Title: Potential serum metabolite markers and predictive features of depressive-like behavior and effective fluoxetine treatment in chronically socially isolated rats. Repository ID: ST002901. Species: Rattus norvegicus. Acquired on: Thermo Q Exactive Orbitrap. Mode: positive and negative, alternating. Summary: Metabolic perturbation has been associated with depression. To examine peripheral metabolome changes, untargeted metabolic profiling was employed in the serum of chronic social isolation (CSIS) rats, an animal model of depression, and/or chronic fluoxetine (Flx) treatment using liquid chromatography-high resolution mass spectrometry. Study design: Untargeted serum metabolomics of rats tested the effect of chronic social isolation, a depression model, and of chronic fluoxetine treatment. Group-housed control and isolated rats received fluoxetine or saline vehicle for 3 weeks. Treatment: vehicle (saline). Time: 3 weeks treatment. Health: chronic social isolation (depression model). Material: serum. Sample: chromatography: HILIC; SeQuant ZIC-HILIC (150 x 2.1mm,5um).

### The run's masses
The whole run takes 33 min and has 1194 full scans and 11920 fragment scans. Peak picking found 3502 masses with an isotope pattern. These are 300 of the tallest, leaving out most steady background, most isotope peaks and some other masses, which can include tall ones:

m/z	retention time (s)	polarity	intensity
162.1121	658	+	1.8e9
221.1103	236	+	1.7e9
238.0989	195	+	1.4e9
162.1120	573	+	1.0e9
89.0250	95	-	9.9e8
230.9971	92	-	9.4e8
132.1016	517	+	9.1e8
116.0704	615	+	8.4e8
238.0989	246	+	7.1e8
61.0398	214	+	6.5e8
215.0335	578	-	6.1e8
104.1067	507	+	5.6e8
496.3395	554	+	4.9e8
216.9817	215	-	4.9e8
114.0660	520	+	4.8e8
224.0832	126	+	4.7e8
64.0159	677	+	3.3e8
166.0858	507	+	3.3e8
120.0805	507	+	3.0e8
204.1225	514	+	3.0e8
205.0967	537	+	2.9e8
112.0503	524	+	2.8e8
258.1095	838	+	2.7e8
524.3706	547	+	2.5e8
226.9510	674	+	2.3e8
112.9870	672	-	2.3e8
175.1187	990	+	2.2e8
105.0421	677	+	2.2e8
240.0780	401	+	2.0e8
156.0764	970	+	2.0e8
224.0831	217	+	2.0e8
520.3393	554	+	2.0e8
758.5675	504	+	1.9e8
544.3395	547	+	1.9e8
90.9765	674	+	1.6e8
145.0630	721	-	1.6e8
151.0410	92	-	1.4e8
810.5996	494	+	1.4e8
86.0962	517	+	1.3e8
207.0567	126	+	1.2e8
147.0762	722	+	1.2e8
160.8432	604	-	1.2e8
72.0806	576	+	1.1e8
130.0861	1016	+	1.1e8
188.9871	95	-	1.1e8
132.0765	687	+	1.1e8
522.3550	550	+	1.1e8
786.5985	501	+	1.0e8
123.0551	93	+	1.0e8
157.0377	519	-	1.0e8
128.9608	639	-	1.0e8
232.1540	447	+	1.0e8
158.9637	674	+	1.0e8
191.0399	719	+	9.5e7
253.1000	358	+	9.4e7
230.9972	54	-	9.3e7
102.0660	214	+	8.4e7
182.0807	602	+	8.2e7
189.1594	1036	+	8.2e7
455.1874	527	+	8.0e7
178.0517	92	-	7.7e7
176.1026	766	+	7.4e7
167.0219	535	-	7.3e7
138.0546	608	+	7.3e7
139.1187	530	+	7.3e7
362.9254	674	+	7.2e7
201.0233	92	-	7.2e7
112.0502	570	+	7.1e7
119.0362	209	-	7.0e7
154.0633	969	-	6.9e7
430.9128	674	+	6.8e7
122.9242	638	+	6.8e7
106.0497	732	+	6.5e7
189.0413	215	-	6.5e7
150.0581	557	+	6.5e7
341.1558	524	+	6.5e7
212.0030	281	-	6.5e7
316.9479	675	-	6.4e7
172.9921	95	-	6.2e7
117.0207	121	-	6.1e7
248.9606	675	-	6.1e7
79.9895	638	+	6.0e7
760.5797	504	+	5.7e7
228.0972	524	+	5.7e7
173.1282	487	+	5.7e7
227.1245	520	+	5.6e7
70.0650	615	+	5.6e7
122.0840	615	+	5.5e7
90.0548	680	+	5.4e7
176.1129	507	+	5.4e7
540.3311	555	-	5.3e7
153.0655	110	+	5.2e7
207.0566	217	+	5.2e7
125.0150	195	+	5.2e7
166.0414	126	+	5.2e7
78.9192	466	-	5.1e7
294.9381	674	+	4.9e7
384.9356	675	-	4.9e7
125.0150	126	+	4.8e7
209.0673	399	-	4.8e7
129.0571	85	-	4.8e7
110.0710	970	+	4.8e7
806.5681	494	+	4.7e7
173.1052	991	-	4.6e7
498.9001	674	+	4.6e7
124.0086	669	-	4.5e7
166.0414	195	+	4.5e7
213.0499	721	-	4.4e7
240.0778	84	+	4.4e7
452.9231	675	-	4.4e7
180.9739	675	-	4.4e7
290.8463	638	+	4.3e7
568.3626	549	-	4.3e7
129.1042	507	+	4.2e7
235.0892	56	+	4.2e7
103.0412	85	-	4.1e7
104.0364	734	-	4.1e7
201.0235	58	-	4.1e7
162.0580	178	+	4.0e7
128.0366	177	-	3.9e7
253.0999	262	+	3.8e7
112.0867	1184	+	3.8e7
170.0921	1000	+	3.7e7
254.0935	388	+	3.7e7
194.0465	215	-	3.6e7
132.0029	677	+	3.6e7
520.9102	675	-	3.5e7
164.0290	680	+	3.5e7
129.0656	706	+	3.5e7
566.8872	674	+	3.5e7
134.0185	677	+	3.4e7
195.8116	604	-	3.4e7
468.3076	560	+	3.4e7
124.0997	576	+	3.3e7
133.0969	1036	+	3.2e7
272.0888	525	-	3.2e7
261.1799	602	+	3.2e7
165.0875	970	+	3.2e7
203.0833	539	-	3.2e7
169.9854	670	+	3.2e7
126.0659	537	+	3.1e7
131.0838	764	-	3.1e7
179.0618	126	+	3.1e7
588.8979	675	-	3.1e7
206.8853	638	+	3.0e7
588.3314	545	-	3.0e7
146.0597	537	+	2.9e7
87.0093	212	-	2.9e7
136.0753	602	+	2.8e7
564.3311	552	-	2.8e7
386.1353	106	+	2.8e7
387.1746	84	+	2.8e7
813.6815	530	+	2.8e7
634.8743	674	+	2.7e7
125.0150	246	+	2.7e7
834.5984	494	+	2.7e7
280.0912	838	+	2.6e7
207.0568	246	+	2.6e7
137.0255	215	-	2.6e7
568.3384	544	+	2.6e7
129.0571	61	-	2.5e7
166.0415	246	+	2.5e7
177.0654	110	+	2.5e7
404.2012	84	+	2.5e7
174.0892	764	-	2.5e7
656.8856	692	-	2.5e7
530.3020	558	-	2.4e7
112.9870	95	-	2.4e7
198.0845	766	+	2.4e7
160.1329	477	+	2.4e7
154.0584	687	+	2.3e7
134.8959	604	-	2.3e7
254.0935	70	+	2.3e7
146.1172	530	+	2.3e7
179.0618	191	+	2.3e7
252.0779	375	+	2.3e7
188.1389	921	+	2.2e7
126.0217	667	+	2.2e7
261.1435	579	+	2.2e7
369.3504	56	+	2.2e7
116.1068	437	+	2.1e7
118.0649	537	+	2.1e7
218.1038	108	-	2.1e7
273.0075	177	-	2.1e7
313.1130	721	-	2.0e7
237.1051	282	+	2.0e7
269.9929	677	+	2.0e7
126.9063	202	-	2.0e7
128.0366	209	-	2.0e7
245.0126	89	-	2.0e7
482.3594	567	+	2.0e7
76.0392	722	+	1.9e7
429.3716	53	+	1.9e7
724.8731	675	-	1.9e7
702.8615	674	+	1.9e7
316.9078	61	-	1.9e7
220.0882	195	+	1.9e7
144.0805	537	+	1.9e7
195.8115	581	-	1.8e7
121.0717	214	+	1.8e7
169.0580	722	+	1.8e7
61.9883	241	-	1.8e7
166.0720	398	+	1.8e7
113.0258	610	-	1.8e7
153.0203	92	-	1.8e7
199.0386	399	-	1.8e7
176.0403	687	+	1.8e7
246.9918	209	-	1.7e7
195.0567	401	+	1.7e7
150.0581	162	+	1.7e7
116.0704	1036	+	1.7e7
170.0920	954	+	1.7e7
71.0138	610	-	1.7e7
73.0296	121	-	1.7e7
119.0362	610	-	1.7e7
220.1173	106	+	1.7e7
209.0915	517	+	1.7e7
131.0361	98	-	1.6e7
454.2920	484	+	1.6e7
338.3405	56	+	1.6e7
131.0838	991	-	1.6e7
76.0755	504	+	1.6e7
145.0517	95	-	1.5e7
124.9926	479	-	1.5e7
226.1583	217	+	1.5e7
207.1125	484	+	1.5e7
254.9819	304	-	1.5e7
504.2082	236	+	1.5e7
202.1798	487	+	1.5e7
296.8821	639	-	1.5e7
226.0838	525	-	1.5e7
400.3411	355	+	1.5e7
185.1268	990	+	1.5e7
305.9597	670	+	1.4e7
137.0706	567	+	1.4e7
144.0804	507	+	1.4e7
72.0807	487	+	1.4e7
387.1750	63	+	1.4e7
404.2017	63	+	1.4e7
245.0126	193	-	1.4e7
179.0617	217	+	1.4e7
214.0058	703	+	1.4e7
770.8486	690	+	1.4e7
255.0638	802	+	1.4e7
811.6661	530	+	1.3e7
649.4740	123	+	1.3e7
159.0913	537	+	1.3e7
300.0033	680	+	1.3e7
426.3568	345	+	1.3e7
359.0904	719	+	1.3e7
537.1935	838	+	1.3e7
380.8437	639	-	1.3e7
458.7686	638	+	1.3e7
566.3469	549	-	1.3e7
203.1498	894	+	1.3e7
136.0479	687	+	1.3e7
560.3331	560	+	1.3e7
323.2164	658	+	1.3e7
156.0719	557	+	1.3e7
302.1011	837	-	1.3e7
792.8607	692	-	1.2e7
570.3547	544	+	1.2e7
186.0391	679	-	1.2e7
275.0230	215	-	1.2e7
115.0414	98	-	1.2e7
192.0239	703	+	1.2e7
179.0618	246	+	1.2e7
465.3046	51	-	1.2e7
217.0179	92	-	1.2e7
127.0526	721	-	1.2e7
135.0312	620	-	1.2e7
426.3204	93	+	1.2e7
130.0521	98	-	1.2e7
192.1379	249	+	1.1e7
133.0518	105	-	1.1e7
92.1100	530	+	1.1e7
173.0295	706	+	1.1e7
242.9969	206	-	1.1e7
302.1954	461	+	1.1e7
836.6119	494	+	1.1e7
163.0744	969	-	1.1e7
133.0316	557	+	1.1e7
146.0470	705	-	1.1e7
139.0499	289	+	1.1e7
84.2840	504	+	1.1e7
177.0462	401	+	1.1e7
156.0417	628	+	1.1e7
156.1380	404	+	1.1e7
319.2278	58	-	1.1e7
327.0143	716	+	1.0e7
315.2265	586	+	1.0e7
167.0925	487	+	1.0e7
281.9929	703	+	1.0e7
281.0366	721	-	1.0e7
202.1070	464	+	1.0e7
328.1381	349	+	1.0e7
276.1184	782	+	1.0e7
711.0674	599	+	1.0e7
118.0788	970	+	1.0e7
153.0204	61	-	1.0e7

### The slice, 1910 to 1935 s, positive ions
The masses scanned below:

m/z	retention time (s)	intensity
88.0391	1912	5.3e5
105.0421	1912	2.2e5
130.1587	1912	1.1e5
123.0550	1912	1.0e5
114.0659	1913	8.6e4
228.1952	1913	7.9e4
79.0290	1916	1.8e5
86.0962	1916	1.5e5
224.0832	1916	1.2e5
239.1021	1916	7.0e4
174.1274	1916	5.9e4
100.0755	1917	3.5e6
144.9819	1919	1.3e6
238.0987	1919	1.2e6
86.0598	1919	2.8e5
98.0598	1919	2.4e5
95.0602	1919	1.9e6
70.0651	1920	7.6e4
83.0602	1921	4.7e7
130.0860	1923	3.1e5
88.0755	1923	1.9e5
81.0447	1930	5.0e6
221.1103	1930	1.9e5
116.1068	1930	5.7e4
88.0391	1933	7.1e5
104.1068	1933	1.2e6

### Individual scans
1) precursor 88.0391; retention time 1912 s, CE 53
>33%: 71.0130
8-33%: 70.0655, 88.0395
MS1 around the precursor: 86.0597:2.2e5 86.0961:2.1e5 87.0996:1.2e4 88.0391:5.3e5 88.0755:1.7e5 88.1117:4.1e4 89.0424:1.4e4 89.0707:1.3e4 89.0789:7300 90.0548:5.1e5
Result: The ion is C3H6NO2+.
Peaks: 71.0130: C3H3O2+ (loss of NH3) | 88.0395: C3H6NO2+ precursor

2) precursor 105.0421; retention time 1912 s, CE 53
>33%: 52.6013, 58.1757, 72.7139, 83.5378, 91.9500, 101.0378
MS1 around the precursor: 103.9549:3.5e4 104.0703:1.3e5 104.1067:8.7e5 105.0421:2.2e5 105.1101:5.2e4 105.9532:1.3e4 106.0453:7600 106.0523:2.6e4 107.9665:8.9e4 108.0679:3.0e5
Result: The ion is C4H6N2Na+. Another ion of the same compound would help confirm this. Much of the strong signal is not assigned to this ion.

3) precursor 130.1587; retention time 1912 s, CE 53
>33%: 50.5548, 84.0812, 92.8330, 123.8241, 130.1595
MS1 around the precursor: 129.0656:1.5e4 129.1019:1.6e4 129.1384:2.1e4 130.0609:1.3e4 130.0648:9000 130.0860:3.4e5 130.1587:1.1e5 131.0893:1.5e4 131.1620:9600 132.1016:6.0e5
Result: Ion formula probably C8H20N+. A better scan would help confirm this. Much of the strong signal is not assigned to this ion. The spectrum may be mixed.

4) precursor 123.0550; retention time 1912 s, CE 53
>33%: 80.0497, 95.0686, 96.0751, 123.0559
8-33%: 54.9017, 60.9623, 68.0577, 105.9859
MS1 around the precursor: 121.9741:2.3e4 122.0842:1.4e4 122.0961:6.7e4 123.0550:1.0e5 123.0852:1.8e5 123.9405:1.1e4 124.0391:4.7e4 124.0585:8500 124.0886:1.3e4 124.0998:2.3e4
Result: The ion is C6H7N2O+. A better scan would help confirm this. The spectrum may be mixed.

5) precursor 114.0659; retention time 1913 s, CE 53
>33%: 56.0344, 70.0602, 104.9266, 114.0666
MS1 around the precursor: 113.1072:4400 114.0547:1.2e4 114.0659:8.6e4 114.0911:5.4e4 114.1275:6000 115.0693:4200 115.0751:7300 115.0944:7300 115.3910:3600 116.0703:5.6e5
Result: Ion formula probably C4H8N3O+. A better scan would help confirm this.

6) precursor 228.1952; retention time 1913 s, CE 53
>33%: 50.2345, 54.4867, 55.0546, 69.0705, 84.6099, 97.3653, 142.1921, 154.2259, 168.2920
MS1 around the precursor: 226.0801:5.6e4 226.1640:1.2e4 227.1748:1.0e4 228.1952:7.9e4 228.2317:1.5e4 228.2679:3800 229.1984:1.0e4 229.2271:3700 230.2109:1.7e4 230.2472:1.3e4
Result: The ion is C13H26NO2+. A better scan would help confirm this. Much of the strong signal is not assigned to this ion.

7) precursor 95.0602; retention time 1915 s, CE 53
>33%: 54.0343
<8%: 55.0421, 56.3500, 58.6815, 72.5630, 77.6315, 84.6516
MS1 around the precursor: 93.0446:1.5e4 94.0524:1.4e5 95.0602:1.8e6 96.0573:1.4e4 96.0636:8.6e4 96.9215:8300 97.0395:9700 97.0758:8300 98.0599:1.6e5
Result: The ion is C5H7N2+.
Peaks: 54.0343: C3H4N+ (loss of C2H3N)

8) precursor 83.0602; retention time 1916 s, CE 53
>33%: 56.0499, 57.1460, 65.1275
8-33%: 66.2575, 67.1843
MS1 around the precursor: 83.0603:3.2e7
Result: The ion is C4H7N2+. A better scan would help confirm this. Much of the strong signal is not assigned to this ion.

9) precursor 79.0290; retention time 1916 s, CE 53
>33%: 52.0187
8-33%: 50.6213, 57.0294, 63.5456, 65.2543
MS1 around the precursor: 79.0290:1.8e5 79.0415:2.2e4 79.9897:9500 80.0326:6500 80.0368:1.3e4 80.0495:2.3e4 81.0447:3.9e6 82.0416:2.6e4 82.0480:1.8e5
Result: Likely formula C4H2N2 ([M+H]+, ion C4H3N2+). A better scan would help confirm this.
Peaks: 52.0187: C3H2N+ (loss of HCN)

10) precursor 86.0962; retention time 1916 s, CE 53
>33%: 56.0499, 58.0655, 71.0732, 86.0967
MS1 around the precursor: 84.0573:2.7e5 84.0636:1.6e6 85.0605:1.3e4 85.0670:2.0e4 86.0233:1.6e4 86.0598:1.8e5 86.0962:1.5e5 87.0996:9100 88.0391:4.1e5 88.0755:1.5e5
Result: The ion is C5H12N+. Class: Organonitrogen compounds.
Peaks: 56.0499: C3H6N+ (loss of C2H6) | 58.0655: C3H8N+ (loss of C2H4) | 86.0967: C5H12N+ precursor

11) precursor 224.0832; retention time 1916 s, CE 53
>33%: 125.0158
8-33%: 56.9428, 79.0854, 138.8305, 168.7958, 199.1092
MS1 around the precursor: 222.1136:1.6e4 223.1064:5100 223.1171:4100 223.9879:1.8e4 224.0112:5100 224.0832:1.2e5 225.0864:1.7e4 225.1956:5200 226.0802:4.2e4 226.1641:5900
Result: Ion formula probably C12H15ClNO+.
Peaks: 125.0158: C7H6Cl+ (loss of C5H9NO)

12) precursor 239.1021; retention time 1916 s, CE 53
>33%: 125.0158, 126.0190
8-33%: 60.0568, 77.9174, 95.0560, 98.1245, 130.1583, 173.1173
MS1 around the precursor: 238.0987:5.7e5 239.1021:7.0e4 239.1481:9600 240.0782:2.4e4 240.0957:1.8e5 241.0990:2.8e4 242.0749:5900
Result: The ion is C13H17ClNO+. What was isolated is the M+1 isotope of that ion.

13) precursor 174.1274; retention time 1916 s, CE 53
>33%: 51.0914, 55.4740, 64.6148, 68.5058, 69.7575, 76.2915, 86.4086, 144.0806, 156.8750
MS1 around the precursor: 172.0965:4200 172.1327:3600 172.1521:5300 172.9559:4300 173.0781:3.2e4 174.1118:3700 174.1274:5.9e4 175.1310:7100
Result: The ion is C12H16N+. A better scan would help confirm this. Much of the strong signal is not assigned to this ion.

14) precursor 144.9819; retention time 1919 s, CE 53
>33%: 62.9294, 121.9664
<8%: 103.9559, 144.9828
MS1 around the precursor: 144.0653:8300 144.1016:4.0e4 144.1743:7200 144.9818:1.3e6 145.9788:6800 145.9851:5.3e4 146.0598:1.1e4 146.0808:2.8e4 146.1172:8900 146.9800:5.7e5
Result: Reads as inorganic or metal-containing ion.

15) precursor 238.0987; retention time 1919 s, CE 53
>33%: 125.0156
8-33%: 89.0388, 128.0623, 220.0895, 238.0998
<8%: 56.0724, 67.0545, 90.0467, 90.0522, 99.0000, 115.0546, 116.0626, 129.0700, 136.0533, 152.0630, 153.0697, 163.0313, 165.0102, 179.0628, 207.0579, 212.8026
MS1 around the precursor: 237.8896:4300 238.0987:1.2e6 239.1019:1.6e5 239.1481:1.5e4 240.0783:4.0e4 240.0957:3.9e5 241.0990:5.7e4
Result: C13H16ClNO, [M+H]+: Ketamine or an isomer (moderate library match). CNC1(c2ccccc2Cl)CCCCC1=O. (Benzenoids > Benzene and substituted derivatives).
Peaks: 67.0545: C5H7+ | 89.0388: C7H5+ | 99.0000: C5H4Cl+ | 115.0546: C9H7+ | 125.0156: C7H6Cl+ | 128.0623: C10H8+• | 129.0700: C10H9+ | 163.0313: C10H8Cl+ (loss of C3H9NO) | 165.0102: C9H6ClO+ (loss of C4H11N) | 238.0998: C13H17ClNO+ precursor

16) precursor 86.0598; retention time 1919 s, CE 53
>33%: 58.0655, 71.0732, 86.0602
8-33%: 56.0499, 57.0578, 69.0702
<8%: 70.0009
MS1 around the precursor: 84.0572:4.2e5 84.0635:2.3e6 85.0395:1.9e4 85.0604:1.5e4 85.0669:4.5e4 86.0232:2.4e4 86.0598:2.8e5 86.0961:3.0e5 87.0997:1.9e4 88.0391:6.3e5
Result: Likely formula C4H7NO ([M+H]+, ion C4H8NO+). The spectrum may be mixed.

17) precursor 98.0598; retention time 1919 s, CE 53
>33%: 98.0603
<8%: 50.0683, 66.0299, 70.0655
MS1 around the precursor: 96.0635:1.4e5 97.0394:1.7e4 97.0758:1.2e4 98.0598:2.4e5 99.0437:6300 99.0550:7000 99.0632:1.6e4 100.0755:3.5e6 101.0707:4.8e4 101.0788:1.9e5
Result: Ion formula probably C5H8NO+.

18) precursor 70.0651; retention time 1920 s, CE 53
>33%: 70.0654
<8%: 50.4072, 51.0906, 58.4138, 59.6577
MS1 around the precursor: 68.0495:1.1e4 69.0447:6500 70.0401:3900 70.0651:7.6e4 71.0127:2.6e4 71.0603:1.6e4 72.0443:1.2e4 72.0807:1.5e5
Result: Ion formula probably C4H8N+. Possibly formed in the source.

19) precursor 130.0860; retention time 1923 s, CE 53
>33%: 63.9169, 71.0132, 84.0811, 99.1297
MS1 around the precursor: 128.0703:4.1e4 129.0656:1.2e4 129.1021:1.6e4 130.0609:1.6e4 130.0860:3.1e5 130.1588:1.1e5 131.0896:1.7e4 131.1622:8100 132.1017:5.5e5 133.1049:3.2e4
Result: Likely formula C6H11NO2 ([M+H]+, ion C6H12NO2+).
Peaks: 71.0132: C3H3O2+ (loss of C3H9N) | 84.0811: C5H10N+ (loss of CH2O2)
Structure candidates for C6H11NO2 [M+H]+, most likely first: cycloleucine, NC1(C(=O)O)CCCC1 (0.15) | none of these (0.85)

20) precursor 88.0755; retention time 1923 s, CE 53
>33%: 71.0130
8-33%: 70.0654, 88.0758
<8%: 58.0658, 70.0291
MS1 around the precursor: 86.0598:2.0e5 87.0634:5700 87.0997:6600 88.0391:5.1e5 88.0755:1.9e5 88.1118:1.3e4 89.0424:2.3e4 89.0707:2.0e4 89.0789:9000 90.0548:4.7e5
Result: Likely formula C4H9NO ([M+H]+, ion C4H10NO+). Much of the strong signal is not assigned to this ion. The spectrum may be mixed.

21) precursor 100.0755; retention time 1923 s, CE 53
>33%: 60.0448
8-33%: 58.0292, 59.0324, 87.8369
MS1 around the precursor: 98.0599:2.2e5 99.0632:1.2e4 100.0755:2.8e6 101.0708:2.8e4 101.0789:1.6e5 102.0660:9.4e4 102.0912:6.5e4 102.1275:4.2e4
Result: The ion is C5H10NO+.
Peaks: 58.0292: C2H4NO+ (loss of C3H6) | 60.0448: C2H6NO+ (loss of C3H4)

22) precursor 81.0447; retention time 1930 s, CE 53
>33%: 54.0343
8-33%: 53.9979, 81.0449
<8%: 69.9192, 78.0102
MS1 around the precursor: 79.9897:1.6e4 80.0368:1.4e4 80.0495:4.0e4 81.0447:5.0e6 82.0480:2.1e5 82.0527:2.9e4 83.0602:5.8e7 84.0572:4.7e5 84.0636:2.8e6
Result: Likely formula C4H4N2 ([M+H]+, ion C4H5N2+).
Peaks: 54.0343: C3H4N+ (loss of HCN) | 81.0449: C4H5N2+ precursor
Structure candidates for C4H4N2 [M+H]+, most likely first: Pyrimidine, c1cncnc1 (0.37) | Pyrazine, c1cnccn1 (0.23) | Pyridazine, c1ccnnc1 (0.07) | none of these (0.33)

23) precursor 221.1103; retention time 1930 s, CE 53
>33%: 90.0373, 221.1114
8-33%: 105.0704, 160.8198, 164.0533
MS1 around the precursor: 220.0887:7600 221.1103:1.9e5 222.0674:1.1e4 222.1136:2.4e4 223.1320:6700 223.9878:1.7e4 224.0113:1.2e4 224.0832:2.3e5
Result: [M+H]+ of C12H16N2S: Xylazine, Cc1cccc(C)c1NC1=NCCCS1. Class: Benzene and substituted derivatives.
Peaks: 90.0373: C3H8NS+ | 105.0704: C8H9+ (*c1c(C)cccc1C) | 164.0533: C9H10NS+ (loss of C3H7N) | 221.1114: C12H17N2S+ precursor
Structure candidates for C12H16N2S [M+H]+, most likely first: Xylazine, Cc1cccc(C)c1NC1=NCCCS1 (0.93) | none of these (0.07)

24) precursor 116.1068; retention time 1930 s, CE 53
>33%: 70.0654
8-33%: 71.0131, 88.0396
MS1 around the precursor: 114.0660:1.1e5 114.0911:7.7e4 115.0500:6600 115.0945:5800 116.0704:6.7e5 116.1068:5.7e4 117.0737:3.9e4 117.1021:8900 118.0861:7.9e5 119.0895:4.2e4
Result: The ion is C6H14NO+.
Peaks: 70.0654: C4H8N+ (loss of C2H6O)

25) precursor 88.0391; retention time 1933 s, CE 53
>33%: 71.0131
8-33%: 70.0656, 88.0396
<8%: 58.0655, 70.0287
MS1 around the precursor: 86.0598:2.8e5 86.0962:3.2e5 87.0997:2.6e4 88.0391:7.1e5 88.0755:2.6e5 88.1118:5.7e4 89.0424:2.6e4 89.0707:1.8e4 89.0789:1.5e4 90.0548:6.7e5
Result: The ion is C3H6NO2+.
Peaks: 71.0131: C3H3O2+ (loss of NH3) | 88.0396: C3H6NO2+ precursor

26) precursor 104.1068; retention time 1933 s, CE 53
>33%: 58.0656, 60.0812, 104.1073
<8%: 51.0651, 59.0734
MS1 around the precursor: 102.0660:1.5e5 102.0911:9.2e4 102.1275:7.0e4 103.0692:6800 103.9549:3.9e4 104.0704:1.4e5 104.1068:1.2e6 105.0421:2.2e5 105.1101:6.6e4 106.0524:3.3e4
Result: [M]+ of C5H14NO: Choline, C[N+](C)(C)CCO. Class: Organonitrogen compounds.
Peaks: 58.0656: C3H8N+ dimethyliminium | 60.0812: C3H10N+ protonated trimethylamine | 104.1073: C5H14NO+ precursor
Structure candidates for C5H14NO [M]+, most likely first: Choline, C[N+](C)(C)CCO (0.92) | none of these (0.08)

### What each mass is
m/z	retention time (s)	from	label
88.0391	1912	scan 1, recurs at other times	C3H6NO2+ (perhaps background, or a peak's tail)
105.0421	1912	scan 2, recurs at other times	probably C4H6N2Na+ (the spectrum may be mixed) (perhaps background, or a peak's tail)
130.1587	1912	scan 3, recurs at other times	tentatively C8H20N+ (the spectrum may be mixed) (perhaps background, or a peak's tail)
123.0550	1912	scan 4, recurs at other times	probably C6H7N2O+ (the spectrum may be mixed) (perhaps background, or a peak's tail)
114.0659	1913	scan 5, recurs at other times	tentatively C4H8N3O+ (perhaps background, or a peak's tail)
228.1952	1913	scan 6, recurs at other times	probably C13H26NO2+ (the spectrum may be mixed) (perhaps background, or a peak's tail)
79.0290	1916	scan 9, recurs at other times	probably C4H2N2 [M+H]+ (perhaps background, or a peak's tail)
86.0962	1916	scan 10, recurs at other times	C5H12N+ (perhaps background, or a peak's tail)
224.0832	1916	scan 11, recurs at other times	tentatively C12H15ClNO+ (perhaps background, or a peak's tail)
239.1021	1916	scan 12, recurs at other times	perhaps an isotope peak of C13H17ClNO+ (perhaps background, or a peak's tail)
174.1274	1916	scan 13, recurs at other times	probably C12H16N+ (the spectrum may be mixed) (perhaps background, or a peak's tail)
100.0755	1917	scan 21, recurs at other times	C5H10NO+ (perhaps background, or a peak's tail)
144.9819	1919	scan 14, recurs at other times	probably an inorganic or metal-containing ion (perhaps background, or a peak's tail)
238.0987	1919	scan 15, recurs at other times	tentatively Ketamine or an isomer, C13H16ClNO [M+H]+ (perhaps background, or a peak's tail)
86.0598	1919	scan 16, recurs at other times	probably C4H7NO [M+H]+ (the spectrum may be mixed) (perhaps background, or a peak's tail)
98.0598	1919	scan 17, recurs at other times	tentatively C5H8NO+ (perhaps background, or a peak's tail)
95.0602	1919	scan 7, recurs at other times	C5H7N2+ (perhaps background, or a peak's tail)
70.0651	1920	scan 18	tentatively C4H8N+
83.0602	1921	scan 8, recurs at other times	probably C4H7N2+ (the spectrum may be mixed) (perhaps background, or a peak's tail)
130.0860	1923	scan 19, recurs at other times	probably C6H11NO2 [M+H]+ (perhaps background, or a peak's tail)
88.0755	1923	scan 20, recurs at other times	probably C4H9NO [M+H]+ (the spectrum may be mixed) (perhaps background, or a peak's tail)
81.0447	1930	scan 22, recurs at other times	probably C4H4N2 [M+H]+ (perhaps background, or a peak's tail)
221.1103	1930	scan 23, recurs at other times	Xylazine, C12H16N2S [M+H]+ (perhaps background, or a peak's tail)
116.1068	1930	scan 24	C6H14NO+
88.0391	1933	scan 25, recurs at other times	C3H6NO2+ (perhaps background, or a peak's tail)
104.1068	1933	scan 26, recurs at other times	Choline, C5H14NO [M]+ (perhaps background, or a peak's tail)